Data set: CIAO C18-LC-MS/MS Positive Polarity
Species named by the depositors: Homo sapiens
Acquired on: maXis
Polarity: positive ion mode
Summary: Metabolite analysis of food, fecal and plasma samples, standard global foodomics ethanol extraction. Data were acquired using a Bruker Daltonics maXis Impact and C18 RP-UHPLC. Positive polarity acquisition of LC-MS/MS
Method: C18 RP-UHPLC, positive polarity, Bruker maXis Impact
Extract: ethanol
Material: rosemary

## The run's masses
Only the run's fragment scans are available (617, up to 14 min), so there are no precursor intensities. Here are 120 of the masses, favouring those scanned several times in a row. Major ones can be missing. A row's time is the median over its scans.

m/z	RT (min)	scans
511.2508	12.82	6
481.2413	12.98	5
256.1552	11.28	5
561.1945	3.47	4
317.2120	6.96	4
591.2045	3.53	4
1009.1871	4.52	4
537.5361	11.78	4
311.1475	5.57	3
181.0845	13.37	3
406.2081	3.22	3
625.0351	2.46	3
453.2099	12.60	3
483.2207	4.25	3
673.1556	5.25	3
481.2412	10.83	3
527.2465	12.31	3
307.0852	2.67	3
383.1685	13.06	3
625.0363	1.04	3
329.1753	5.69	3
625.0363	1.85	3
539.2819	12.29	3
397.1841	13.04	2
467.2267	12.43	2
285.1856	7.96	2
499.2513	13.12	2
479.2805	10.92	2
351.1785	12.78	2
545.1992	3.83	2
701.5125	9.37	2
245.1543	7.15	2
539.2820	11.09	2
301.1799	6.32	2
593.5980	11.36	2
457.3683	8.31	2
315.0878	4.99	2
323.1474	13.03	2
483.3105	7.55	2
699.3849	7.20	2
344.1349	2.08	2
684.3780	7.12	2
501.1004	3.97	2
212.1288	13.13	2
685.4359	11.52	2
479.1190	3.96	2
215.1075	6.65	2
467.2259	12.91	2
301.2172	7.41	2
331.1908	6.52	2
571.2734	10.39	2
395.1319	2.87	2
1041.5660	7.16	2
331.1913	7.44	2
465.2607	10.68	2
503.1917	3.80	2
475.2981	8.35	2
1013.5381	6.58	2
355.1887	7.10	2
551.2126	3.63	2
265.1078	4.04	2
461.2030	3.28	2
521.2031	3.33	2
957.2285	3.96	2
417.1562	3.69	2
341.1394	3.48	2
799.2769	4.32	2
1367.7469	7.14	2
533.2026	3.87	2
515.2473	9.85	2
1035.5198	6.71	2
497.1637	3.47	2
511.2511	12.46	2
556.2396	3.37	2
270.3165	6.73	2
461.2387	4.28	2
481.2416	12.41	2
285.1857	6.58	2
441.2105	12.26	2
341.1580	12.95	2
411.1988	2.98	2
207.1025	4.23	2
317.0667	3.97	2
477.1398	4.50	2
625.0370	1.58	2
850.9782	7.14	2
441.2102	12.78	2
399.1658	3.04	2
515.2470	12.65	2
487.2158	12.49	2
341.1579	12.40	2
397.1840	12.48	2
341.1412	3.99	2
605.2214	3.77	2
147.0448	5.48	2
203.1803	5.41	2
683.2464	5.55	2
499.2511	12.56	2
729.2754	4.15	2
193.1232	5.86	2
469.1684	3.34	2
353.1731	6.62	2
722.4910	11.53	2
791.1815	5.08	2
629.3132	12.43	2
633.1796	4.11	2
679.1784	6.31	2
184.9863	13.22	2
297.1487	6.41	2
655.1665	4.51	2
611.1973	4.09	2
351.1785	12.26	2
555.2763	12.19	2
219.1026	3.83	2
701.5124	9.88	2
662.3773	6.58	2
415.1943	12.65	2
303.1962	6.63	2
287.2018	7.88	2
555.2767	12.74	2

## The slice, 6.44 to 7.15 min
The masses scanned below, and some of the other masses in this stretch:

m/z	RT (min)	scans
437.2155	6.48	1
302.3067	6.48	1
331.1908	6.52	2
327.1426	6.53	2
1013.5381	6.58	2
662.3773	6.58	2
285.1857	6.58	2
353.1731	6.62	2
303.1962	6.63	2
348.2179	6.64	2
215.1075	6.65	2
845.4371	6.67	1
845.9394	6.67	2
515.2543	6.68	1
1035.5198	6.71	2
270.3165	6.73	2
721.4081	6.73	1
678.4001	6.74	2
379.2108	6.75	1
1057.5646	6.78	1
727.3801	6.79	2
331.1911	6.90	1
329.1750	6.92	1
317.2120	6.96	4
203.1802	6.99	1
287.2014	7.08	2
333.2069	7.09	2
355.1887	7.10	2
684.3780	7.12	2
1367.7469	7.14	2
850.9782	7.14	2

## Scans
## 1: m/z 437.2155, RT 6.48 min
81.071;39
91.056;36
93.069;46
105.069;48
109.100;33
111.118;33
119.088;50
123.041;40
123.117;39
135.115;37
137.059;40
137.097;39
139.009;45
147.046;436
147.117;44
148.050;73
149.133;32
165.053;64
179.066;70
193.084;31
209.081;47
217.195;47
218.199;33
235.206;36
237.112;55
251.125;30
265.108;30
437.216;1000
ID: By mass alone: 149.133 C11H17+, 111.118 C8H15+, 91.056 C7H7+, 81.071 C6H9+. Formula: undetermined. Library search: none.

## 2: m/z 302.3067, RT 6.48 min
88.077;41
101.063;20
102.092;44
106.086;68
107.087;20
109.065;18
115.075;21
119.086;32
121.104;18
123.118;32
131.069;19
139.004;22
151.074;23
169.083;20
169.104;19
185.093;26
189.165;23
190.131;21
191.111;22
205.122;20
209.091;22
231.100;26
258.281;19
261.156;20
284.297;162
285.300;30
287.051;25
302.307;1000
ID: Composition C18H40NO2+; not identified further.

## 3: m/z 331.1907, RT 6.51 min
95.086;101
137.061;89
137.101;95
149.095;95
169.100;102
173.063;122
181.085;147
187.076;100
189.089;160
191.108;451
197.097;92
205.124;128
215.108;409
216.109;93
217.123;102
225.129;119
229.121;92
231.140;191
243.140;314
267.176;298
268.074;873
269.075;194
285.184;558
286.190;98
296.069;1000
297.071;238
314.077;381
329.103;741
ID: Composition C20H27O4+; not identified further. Much of the strong signal is not assigned to this ion.

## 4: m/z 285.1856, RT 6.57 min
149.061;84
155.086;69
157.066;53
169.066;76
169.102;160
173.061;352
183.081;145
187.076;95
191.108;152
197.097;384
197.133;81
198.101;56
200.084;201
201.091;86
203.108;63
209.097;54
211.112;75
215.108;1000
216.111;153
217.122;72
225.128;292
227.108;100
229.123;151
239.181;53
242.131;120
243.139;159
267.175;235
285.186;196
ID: Composition C19H25O2+; not identified further. Estimated probability 1.00.
Peak assignments:
m/z 149.061 C9H9O2+
m/z 155.086 C12H11+
m/z 157.066 C11H9O+
m/z 169.066 C12H9O+
m/z 169.102 C13H13+
m/z 173.061 C11H9O2+
m/z 183.081 C13H11O+
m/z 187.076 C12H11O2+ (loss of C7H14)
m/z 191.108 C12H15O2+ (loss of C7H10)
m/z 197.097 C14H13O+ (loss of C5H12O)
m/z 197.133 C15H17+ (loss of C4H8O2)
m/z 200.084 C13H12O2+•
m/z 201.091 C13H13O2+ (loss of C6H12)
m/z 203.108 C13H15O2+ (loss of C6H10)
m/z 211.112 C15H15O+ (loss of C4H10O)
m/z 215.108 C14H15O2+ (loss of C5H10)
m/z 217.122 C14H17O2+ (loss of C5H8)
m/z 225.128 C16H17O+ (loss of C3H8O)
m/z 227.108 C15H15O2+ (loss of C4H10)
m/z 229.123 C15H17O2+ (loss of C4H8)
m/z 239.181 C18H23+ (loss of CH2O2)
m/z 242.131 C16H18O2+•
m/z 243.139 C16H19O2+ (loss of C3H6)
m/z 267.175 C19H23O+ (loss of H2O)
m/z 285.186 C19H25O2+ precursor

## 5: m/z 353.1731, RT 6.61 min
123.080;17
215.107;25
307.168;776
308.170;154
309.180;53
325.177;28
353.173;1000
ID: C20H26NaO4+; most likely C20H26O4 as [M+Na]+. No structure assigned. Estimated probability 0.78.
Peak assignments:
m/z 307.168 C19H24NaO2+ (loss of CH2O2)
m/z 353.173 C20H26NaO4+ precursor

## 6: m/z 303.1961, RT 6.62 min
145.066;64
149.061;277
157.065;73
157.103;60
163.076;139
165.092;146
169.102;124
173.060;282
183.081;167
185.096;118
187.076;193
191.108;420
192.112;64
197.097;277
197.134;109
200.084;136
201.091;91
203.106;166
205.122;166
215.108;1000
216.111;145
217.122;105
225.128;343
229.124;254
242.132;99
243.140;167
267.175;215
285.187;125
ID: C19H27O3+; most likely C19H26O3 as [M+H]+. No structure assigned. Estimated probability 0.97. Class: Prenol lipids.
Peak assignments:
m/z 145.066 C10H9O+
m/z 149.061 C9H9O2+
m/z 157.065 C11H9O+
m/z 163.076 C10H11O2+
m/z 165.092 C10H13O2+
m/z 169.102 C13H13+
m/z 173.060 C11H9O2+
m/z 187.076 C12H11O2+
m/z 191.108 C12H15O2+
m/z 197.134 C15H17+
m/z 200.084 C13H12O2+•
m/z 201.091 C13H13O2+
m/z 205.122 C13H17O2+ (loss of C6H10O)
m/z 215.108 C14H15O2+ (loss of C5H12O)
m/z 217.122 C14H17O2+ (loss of C5H10O)
m/z 225.128 C16H17O+
m/z 229.124 C15H17O2+ (loss of C4H10O)
m/z 243.140 C16H19O2+ (loss of C3H8O)
m/z 267.175 C19H23O+ (loss of 2 H2O)
m/z 285.187 C19H25O2+ (loss of H2O)
Structure candidates for C19H26O3 [M+H]+, most likely first:
CC(C)c1cc2c(c(O)c1O)C1(C)CCCC(C)C1CC2=O, p=5%
CC(C)c1cc2c(c(O)c1O)C1CCCC(C)(C)C1C(=O)C2, p=5%
CC(C)c1cc2c(c(O)c1O)C13CCCC(C)(C)C1C3C2O, p=4%
something else, p=86%

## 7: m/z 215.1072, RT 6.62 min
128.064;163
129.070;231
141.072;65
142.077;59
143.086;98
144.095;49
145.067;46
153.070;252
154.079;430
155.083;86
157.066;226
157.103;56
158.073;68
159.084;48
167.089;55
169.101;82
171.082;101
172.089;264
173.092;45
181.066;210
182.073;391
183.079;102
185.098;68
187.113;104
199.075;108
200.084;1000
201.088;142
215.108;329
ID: Composition C14H15O2+; not identified further. Estimated probability 1.00.
Peak assignments:
m/z 128.064 C10H8+•
m/z 129.070 C10H9+ (loss of C4H6O2)
m/z 143.086 C11H11+ (loss of C3H4O2)
m/z 145.067 C10H9O+ (loss of C4H6O)
m/z 153.070 C12H9+ (loss of C2H6O2)
m/z 154.079 C12H10+•
m/z 157.066 C11H9O+ (loss of C3H6O)
m/z 157.103 C12H13+ (loss of C2H2O2)
m/z 169.101 C13H13+ (loss of CH2O2)
m/z 171.082 C12H11O+ (loss of C2H4O)
m/z 172.089 C12H12O+•
m/z 181.066 C13H9O+
m/z 182.073 C13H10O+•
m/z 187.113 C13H15O+ (loss of CO)
m/z 200.084 C13H12O2+•
m/z 215.108 C14H15O2+ precursor

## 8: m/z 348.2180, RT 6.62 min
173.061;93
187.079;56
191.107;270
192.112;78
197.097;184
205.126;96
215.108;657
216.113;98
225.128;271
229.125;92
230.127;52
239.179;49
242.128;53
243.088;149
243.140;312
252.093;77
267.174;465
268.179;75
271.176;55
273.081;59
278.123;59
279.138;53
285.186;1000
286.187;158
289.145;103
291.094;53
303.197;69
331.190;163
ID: Elutes with scan 5, and the two masses fit one molecule, C20H26O4, as [M+Na]+ there and [M+NH4]+ here. Likely Carnosol, CC(C)c1cc2c(c(O)c1O)C13CCCC(C)(C)C1CC2OC3=O or a close isomer (C20H26O4, [M+NH4]+). Estimated probability 0.79.
Peak assignments:
m/z 173.061 C11H9O2+
m/z 191.107 C12H15O2+
m/z 215.108 C14H15O2+
m/z 229.125 C15H17O2+
m/z 243.140 C16H19O2+
m/z 267.174 C19H23O+
m/z 285.186 C19H25O2+ (loss of CH5NO2)
m/z 289.145 C17H21O4+ (loss of C3H9N)
m/z 303.197 C19H27O3+ (loss of CH3NO)
m/z 331.190 C20H27O4+ (loss of NH3)
Structure candidates for C20H26O4 [M+NH4]+, most likely first:
Carnosol, CC(C)c1cc2c(c(O)c1O)C13CCCC(C)(C)C1CC2OC3=O, p=48%
CC(C)c1cc(O)c2c(c1O)C1CC3C(C)(C)CCCC23C(=O)O1, p=12%
CC(C)c1c(O)cc2c(c1O)C1CC3C(C)(C)CCCC23C(=O)O1, p=5%
something else, p=35%

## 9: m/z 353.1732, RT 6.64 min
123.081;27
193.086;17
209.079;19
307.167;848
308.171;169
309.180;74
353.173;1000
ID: Appears at about the same time as scan 8, and together they fit one molecule, C20H26O4, as [M+NH4]+ there and [M+Na]+ here. The ion is then C20H26NaO4+.
Peak assignments:
m/z 307.167 C19H24NaO2+ (loss of CH2O2)
m/z 353.173 C20H26NaO4+ precursor

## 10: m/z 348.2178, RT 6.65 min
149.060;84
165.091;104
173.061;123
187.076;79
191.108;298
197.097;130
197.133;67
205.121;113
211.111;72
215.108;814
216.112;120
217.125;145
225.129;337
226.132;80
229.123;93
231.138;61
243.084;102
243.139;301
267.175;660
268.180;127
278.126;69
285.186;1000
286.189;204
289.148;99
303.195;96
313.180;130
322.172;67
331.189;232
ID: Elutes with scan 5, and the two masses fit one molecule, C20H26O4, as [M+Na]+ there and [M+NH4]+ here. Likely Carnosol, CC(C)c1cc2c(c(O)c1O)C13CCCC(C)(C)C1CC2OC3=O or a close isomer (C20H26O4, [M+NH4]+). Estimated probability 0.79.
Peak assignments:
m/z 149.060 C9H9O2+
m/z 173.061 C11H9O2+
m/z 187.076 C12H11O2+
m/z 191.108 C12H15O2+
m/z 197.133 C15H17+
m/z 215.108 C14H15O2+
m/z 229.123 C15H17O2+
m/z 243.139 C16H19O2+
m/z 267.175 C19H23O+
m/z 285.186 C19H25O2+ (loss of CH5NO2)
m/z 303.195 C19H27O3+ (loss of CH3NO)
m/z 313.180 C20H25O3+ (loss of H2O + NH3)
Structure candidates for C20H26O4 [M+NH4]+, most likely first:
Carnosol, CC(C)c1cc2c(c(O)c1O)C13CCCC(C)(C)C1CC2OC3=O, p=49%
CC(C)c1cc(O)c2c(c1O)C1CC3C(C)(C)CCCC23C(=O)O1, p=12%
CC(C)c1c(O)cc2c(c1O)C1CC3C(C)(C)CCCC23C(=O)O1, p=5%
something else, p=34%

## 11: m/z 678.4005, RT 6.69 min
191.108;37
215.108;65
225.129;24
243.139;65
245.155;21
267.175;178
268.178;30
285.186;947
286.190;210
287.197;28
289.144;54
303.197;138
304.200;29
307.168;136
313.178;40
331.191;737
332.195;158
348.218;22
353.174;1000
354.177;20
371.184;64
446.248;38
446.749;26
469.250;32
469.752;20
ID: Composition C40H56NO8+; not identified further. This ion alone may not settle the call. Estimated probability 0.96.
Peak assignments:
m/z 215.108 C14H15O2+
m/z 243.139 C16H19O2+
m/z 267.175 C19H23O+
m/z 285.186 C19H25O2+
m/z 289.144 C17H21O4+
m/z 303.197 C19H27O3+
m/z 331.191 C20H27O4+

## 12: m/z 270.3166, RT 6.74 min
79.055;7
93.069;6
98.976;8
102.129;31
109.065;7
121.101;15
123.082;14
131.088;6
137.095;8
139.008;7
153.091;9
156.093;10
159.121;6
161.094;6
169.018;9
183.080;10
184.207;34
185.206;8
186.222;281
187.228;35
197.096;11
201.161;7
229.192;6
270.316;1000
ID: Composition C18H40N+; not identified further. This scan alone may not settle the call. Estimated probability 0.97.
Peak assignments:
m/z 102.129 C6H16N+
m/z 184.207 C12H26N+ (loss of C6H14)
m/z 186.222 C12H28N+ (loss of C6H12)
m/z 270.316 C18H40N+ precursor

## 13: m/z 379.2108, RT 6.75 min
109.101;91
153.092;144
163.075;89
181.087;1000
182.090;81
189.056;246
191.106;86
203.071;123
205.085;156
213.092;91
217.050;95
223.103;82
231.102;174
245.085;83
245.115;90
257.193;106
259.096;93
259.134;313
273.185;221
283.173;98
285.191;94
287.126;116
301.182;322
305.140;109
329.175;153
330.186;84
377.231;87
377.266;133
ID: Tentative composition C21H31O6+. Estimated probability 0.54.
Peak assignments:
m/z 109.101 C8H13+
m/z 153.092 C9H13O2+
m/z 163.075 C10H11O2+
m/z 181.087 C10H13O3+
m/z 189.056 C11H9O3+
m/z 203.071 C12H11O3+
m/z 231.102 C14H15O3+
m/z 257.193 C18H25O+
m/z 259.134 C16H19O3+
m/z 273.185 C18H25O2+
m/z 301.182 C19H25O3+ (loss of C2H6O3)
m/z 305.140 C17H21O5+ (loss of C4H10O)
m/z 329.175 C20H25O4+

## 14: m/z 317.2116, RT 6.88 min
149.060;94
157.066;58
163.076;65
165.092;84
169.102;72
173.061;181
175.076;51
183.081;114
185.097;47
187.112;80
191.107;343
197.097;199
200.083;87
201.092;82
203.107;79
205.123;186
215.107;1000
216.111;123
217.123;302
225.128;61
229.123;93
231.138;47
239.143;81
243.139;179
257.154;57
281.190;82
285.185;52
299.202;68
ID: Composition C20H29O3+; not identified further. Estimated probability 1.00. Class: Prenol lipids.
Peak assignments:
m/z 149.060 C9H9O2+
m/z 157.066 C11H9O+
m/z 163.076 C10H11O2+
m/z 165.092 C10H13O2+
m/z 169.102 C13H13+
m/z 173.061 C11H9O2+
m/z 175.076 C11H11O2+
m/z 185.097 C13H13O+
m/z 187.112 C13H15O+
m/z 191.107 C12H15O2+
m/z 201.092 C13H13O2+
m/z 203.107 C13H15O2+
m/z 205.123 C13H17O2+
m/z 215.107 C14H15O2+
m/z 217.123 C14H17O2+
m/z 229.123 C15H17O2+ (loss of C5H12O)
m/z 231.138 C15H19O2+ (loss of C5H10O)
m/z 239.143 C17H19O+
m/z 243.139 C16H19O2+ (loss of C4H10O)
m/z 257.154 C17H21O2+ (loss of C3H8O)
m/z 281.190 C20H25O+ (loss of 2 H2O)
m/z 285.185 C19H25O2+ (loss of CH4O)
m/z 299.202 C20H27O2+ (loss of H2O)

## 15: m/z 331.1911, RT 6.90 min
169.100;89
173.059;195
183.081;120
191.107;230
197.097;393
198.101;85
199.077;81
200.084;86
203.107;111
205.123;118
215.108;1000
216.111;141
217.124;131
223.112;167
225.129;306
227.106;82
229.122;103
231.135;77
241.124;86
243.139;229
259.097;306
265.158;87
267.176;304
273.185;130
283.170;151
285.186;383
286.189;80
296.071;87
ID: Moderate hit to carnosol, CC(C)c1cc2c(c(O)c1O)C13CCCC(C)(C)C1CC2OC3=O; C20H26O4 as [M+H]+. The formula is firmer than the structure. Belongs to Lipids and lipid-like molecules / Prenol lipids.
Peak assignments:
m/z 183.081 C13H11O+
m/z 191.107 C12H15O2+
m/z 197.097 C14H13O+
m/z 203.107 C13H15O2+
m/z 205.123 C13H17O2+
m/z 215.108 C14H15O2+
m/z 217.124 C14H17O2+
m/z 225.129 C16H17O+
m/z 227.106 C15H15O2+
m/z 243.139 C16H19O2+ (loss of C4H8O2)
m/z 267.176 C19H23O+ (loss of CH2O2 + H2O)
m/z 285.186 C19H25O2+ (loss of CH2O2)

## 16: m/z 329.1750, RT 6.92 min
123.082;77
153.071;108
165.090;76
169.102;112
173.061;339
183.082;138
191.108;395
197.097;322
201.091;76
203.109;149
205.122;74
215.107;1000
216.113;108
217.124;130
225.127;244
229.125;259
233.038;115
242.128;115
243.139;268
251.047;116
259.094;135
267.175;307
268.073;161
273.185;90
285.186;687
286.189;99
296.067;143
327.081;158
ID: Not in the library, but it fragments like carnosol (CC(C)c1cc2c(c(O)c1O)C13CCCC(C)(C)C1CC2OC3=O) offset by -2.0157 = -H2. So [M+H]+ of C20H24O4. The link is tentative.
Peak assignments:
m/z 169.102 C13H13+
m/z 173.061 C11H9O2+
m/z 183.082 C13H11O+
m/z 191.108 C12H15O2+
m/z 197.097 C14H13O+
m/z 201.091 C13H13O2+
m/z 203.109 C13H15O2+
m/z 215.107 C14H15O2+
m/z 217.124 C14H17O2+
m/z 225.127 C16H17O+
m/z 229.125 C15H17O2+
m/z 243.139 C16H19O2+ (loss of C4H6O2)
m/z 267.175 C19H23O+ (loss of CH2O3)
m/z 285.186 C19H25O2+ (loss of CO2)

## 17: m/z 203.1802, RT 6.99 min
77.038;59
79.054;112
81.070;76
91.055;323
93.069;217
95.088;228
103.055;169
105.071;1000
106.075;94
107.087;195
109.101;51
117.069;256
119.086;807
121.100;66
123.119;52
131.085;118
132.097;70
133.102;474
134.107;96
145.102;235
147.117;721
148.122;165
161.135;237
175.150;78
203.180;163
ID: Composition C15H23+; not identified further. Estimated probability 1.00.
Peak assignments:
m/z 79.054 C6H7+
m/z 81.070 C6H9+
m/z 91.055 C7H7+
m/z 93.069 C7H9+
m/z 103.055 C8H7+
m/z 105.071 C8H9+ (loss of C7H14)
m/z 107.087 C8H11+ (loss of C7H12)
m/z 109.101 C8H13+ (loss of C7H10)
m/z 119.086 C9H11+ (loss of C6H12)
m/z 133.102 C10H13+ (loss of C5H10)
m/z 145.102 C11H13+ (loss of C4H10)
m/z 147.117 C11H15+ (loss of C4H8)
m/z 175.150 C13H19+ (loss of C2H4)
m/z 203.180 C15H23+ precursor

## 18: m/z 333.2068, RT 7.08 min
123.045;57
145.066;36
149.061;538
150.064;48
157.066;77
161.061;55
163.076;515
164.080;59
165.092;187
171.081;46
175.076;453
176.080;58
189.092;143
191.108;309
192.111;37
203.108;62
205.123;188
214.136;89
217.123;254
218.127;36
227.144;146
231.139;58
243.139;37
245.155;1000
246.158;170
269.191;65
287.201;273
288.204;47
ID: [M+H]+ of C20H28O4; best candidate, uncertain: Carnosic acid, CC(C)c1cc2c(c(O)c1O)C1(C(=O)O)CCCC(C)(C)C1CC2. Estimated probability 0.52. Class: Prenol lipids.
Peak assignments:
m/z 149.061 C9H9O2+
m/z 157.066 C11H9O+
m/z 161.061 C10H9O2+
m/z 163.076 C10H11O2+
m/z 165.092 C10H13O2+
m/z 171.081 C12H11O+
m/z 175.076 C11H11O2+
m/z 189.092 C12H13O2+
m/z 191.108 C12H15O2+
m/z 203.108 C13H15O2+
m/z 205.123 C13H17O2+
m/z 217.123 C14H17O2+
m/z 227.144 C16H19O+
m/z 231.139 C15H19O2+
m/z 245.155 C16H21O2+ (loss of C4H8O2)
m/z 269.191 C19H25O+ (loss of CH2O2 + H2O)
m/z 287.201 C19H27O2+ (loss of CH2O2)
Structure candidates for C20H28O4 [M+H]+, most likely first:
Carnosic acid, CC(C)c1cc2c(c(O)c1O)C1(C(=O)O)CCCC(C)(C)C1CC2, p=52%
CC(C)c1cc(O)c2c(c1O)CCC1C(C)(C)CCCC21C(=O)O, p=9%
CC(C)c1cc2c(c(O)c1O)C1(OC=O)CCCC(C)(C)C1CC2, p=9%
something else, p=30%

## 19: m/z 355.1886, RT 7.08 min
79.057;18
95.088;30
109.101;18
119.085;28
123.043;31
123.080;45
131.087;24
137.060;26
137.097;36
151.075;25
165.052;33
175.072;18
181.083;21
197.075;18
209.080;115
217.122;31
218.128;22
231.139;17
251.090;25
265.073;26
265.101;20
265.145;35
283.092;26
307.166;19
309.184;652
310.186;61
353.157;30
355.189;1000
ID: Elutes with scan 18, and the two masses fit one molecule, C20H28O4, as [M+H]+ there and [M+Na]+ here. So this ion is probably C20H28NaO4+.
Peak assignments:
m/z 123.080 C8H11O+
m/z 137.097 C9H13O+
m/z 209.080 C9H14NaO4+
m/z 265.145 C15H21O4+ (loss of C5H7Na)
m/z 309.184 C19H26NaO2+ (loss of CH2O2)
m/z 355.189 C20H28NaO4+ precursor

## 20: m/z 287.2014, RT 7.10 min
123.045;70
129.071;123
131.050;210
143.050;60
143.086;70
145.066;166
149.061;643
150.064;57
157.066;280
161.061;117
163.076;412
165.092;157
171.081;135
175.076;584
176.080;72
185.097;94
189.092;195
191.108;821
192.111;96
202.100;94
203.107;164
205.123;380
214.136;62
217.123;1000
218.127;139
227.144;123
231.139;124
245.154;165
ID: Composition C19H27O2+; not identified further. Estimated probability 0.99. Class: Prenol lipids.
Peak assignments:
m/z 129.071 C10H9+
m/z 131.050 C9H7O+
m/z 143.050 C10H7O+
m/z 143.086 C11H11+
m/z 145.066 C10H9O+
m/z 149.061 C9H9O2+
m/z 157.066 C11H9O+
m/z 161.061 C10H9O2+
m/z 163.076 C10H11O2+
m/z 165.092 C10H13O2+
m/z 171.081 C12H11O+
m/z 175.076 C11H11O2+
m/z 185.097 C13H13O+
m/z 189.092 C12H13O2+ (loss of C7H14)
m/z 191.108 C12H15O2+ (loss of C7H12)
m/z 203.107 C13H15O2+ (loss of C6H12)
m/z 205.123 C13H17O2+ (loss of C6H10)
m/z 217.123 C14H17O2+ (loss of C5H10)
m/z 227.144 C16H19O+ (loss of C3H8O)
m/z 231.139 C15H19O2+ (loss of C4H8)
m/z 245.154 C16H21O2+ (loss of C3H6)

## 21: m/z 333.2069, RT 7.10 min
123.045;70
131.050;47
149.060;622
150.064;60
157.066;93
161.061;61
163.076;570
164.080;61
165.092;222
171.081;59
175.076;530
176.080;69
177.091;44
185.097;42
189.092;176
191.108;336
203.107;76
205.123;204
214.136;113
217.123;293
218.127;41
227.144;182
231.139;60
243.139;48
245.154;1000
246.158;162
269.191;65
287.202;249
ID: [M+H]+ of C20H28O4; best candidate, uncertain: Carnosic acid, CC(C)c1cc2c(c(O)c1O)C1(C(=O)O)CCCC(C)(C)C1CC2. Estimated probability 0.52. Class: Prenol lipids.
Peak assignments:
m/z 131.050 C9H7O+
m/z 149.060 C9H9O2+
m/z 157.066 C11H9O+
m/z 161.061 C10H9O2+
m/z 163.076 C10H11O2+
m/z 165.092 C10H13O2+
m/z 171.081 C12H11O+
m/z 175.076 C11H11O2+
m/z 177.091 C11H13O2+
m/z 185.097 C13H13O+
m/z 189.092 C12H13O2+
m/z 191.108 C12H15O2+
m/z 203.107 C13H15O2+
m/z 205.123 C13H17O2+
m/z 214.136 C15H18O+•
m/z 217.123 C14H17O2+
m/z 227.144 C16H19O+
m/z 231.139 C15H19O2+
m/z 243.139 C16H19O2+ (loss of C4H10O2)
m/z 245.154 C16H21O2+ (loss of C4H8O2)
m/z 269.191 C19H25O+ (loss of CH2O2 + H2O)
m/z 287.202 C19H27O2+ (loss of CH2O2)
Structure candidates for C20H28O4 [M+H]+, most likely first:
Carnosic acid, CC(C)c1cc2c(c(O)c1O)C1(C(=O)O)CCCC(C)(C)C1CC2, p=52%
CC(C)c1cc(O)c2c(c1O)CCC1C(C)(C)CCCC21C(=O)O, p=9%
CC(C)c1cc2c(c(O)c1O)C1(OC=O)CCCC(C)(C)C1CC2, p=9%
something else, p=30%

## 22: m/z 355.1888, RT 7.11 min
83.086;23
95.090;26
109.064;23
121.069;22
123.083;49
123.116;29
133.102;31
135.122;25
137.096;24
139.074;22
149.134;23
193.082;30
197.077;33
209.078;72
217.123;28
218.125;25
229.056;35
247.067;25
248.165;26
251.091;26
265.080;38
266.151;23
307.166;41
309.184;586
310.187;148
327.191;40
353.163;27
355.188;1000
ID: Appears at about the same time as scan 18, and the two masses fit one molecule, C20H28O4, as [M+H]+ there and [M+Na]+ here. So this ion is probably C20H28NaO4+.
Peak assignments:
m/z 83.086 C6H11+
m/z 133.102 C10H13+
m/z 149.134 C11H17+
m/z 209.078 C9H14NaO4+
m/z 217.123 C14H17O2+
m/z 309.184 C19H26NaO2+ (loss of CH2O2)
m/z 355.188 C20H28NaO4+ precursor

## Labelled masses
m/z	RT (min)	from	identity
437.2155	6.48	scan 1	unknown
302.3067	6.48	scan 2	probably C18H40NO2+
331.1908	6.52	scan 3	probably C20H27O4+ (the spectrum may be mixed)
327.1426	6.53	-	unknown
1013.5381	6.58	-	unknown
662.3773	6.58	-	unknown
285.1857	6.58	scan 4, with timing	probably [M+H-H2O]+ of the molecule that gives 303.1962 (C19H26O3)
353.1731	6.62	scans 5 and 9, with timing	probably [M+Na]+ of the molecule that gives 348.2179 (likely Carnosol or an isomer)
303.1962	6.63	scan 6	probably C19H26O3 [M+H]+
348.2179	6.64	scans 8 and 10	likely Carnosol or an isomer, C20H26O4 [M+NH4]+
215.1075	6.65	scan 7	C14H15O2+
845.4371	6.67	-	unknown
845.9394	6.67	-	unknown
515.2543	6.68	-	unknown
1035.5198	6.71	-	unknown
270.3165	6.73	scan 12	probably C18H40N+
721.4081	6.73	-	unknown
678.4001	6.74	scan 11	probably C40H56NO8+
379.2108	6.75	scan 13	tentatively C21H31O6+
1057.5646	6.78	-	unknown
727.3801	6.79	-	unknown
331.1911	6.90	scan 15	tentatively carnosol or an isomer, C20H26O4 [M+H]+
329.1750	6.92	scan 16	probably C20H24O4 [M+H]+
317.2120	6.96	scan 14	C20H29O3+
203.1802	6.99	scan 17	C15H23+
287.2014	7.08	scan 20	C19H27O2+
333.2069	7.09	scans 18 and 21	tentatively Carnosic acid, C20H28O4 [M+H]+
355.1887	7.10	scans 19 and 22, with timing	probably [M+Na]+ of the molecule that gives 333.2069 (tentatively Carnosic acid)
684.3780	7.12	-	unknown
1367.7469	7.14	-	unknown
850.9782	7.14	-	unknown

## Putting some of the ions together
- At 6.63 min, 2 masses probably come from one molecule, C19H26O3: 303.1962 [M+H]+ and 285.1857 [M+H-H2O]+.
- At 6.64 min, 2 masses probably come from one molecule, likely Carnosol or an isomer (C20H26O4): 348.2179 [M+NH4]+ and 353.1731 [M+Na]+.
- At 7.09 min, 2 masses probably come from one molecule, tentatively Carnosic acid (C20H28O4): 333.2069 [M+H]+ and 355.1887 [M+Na]+.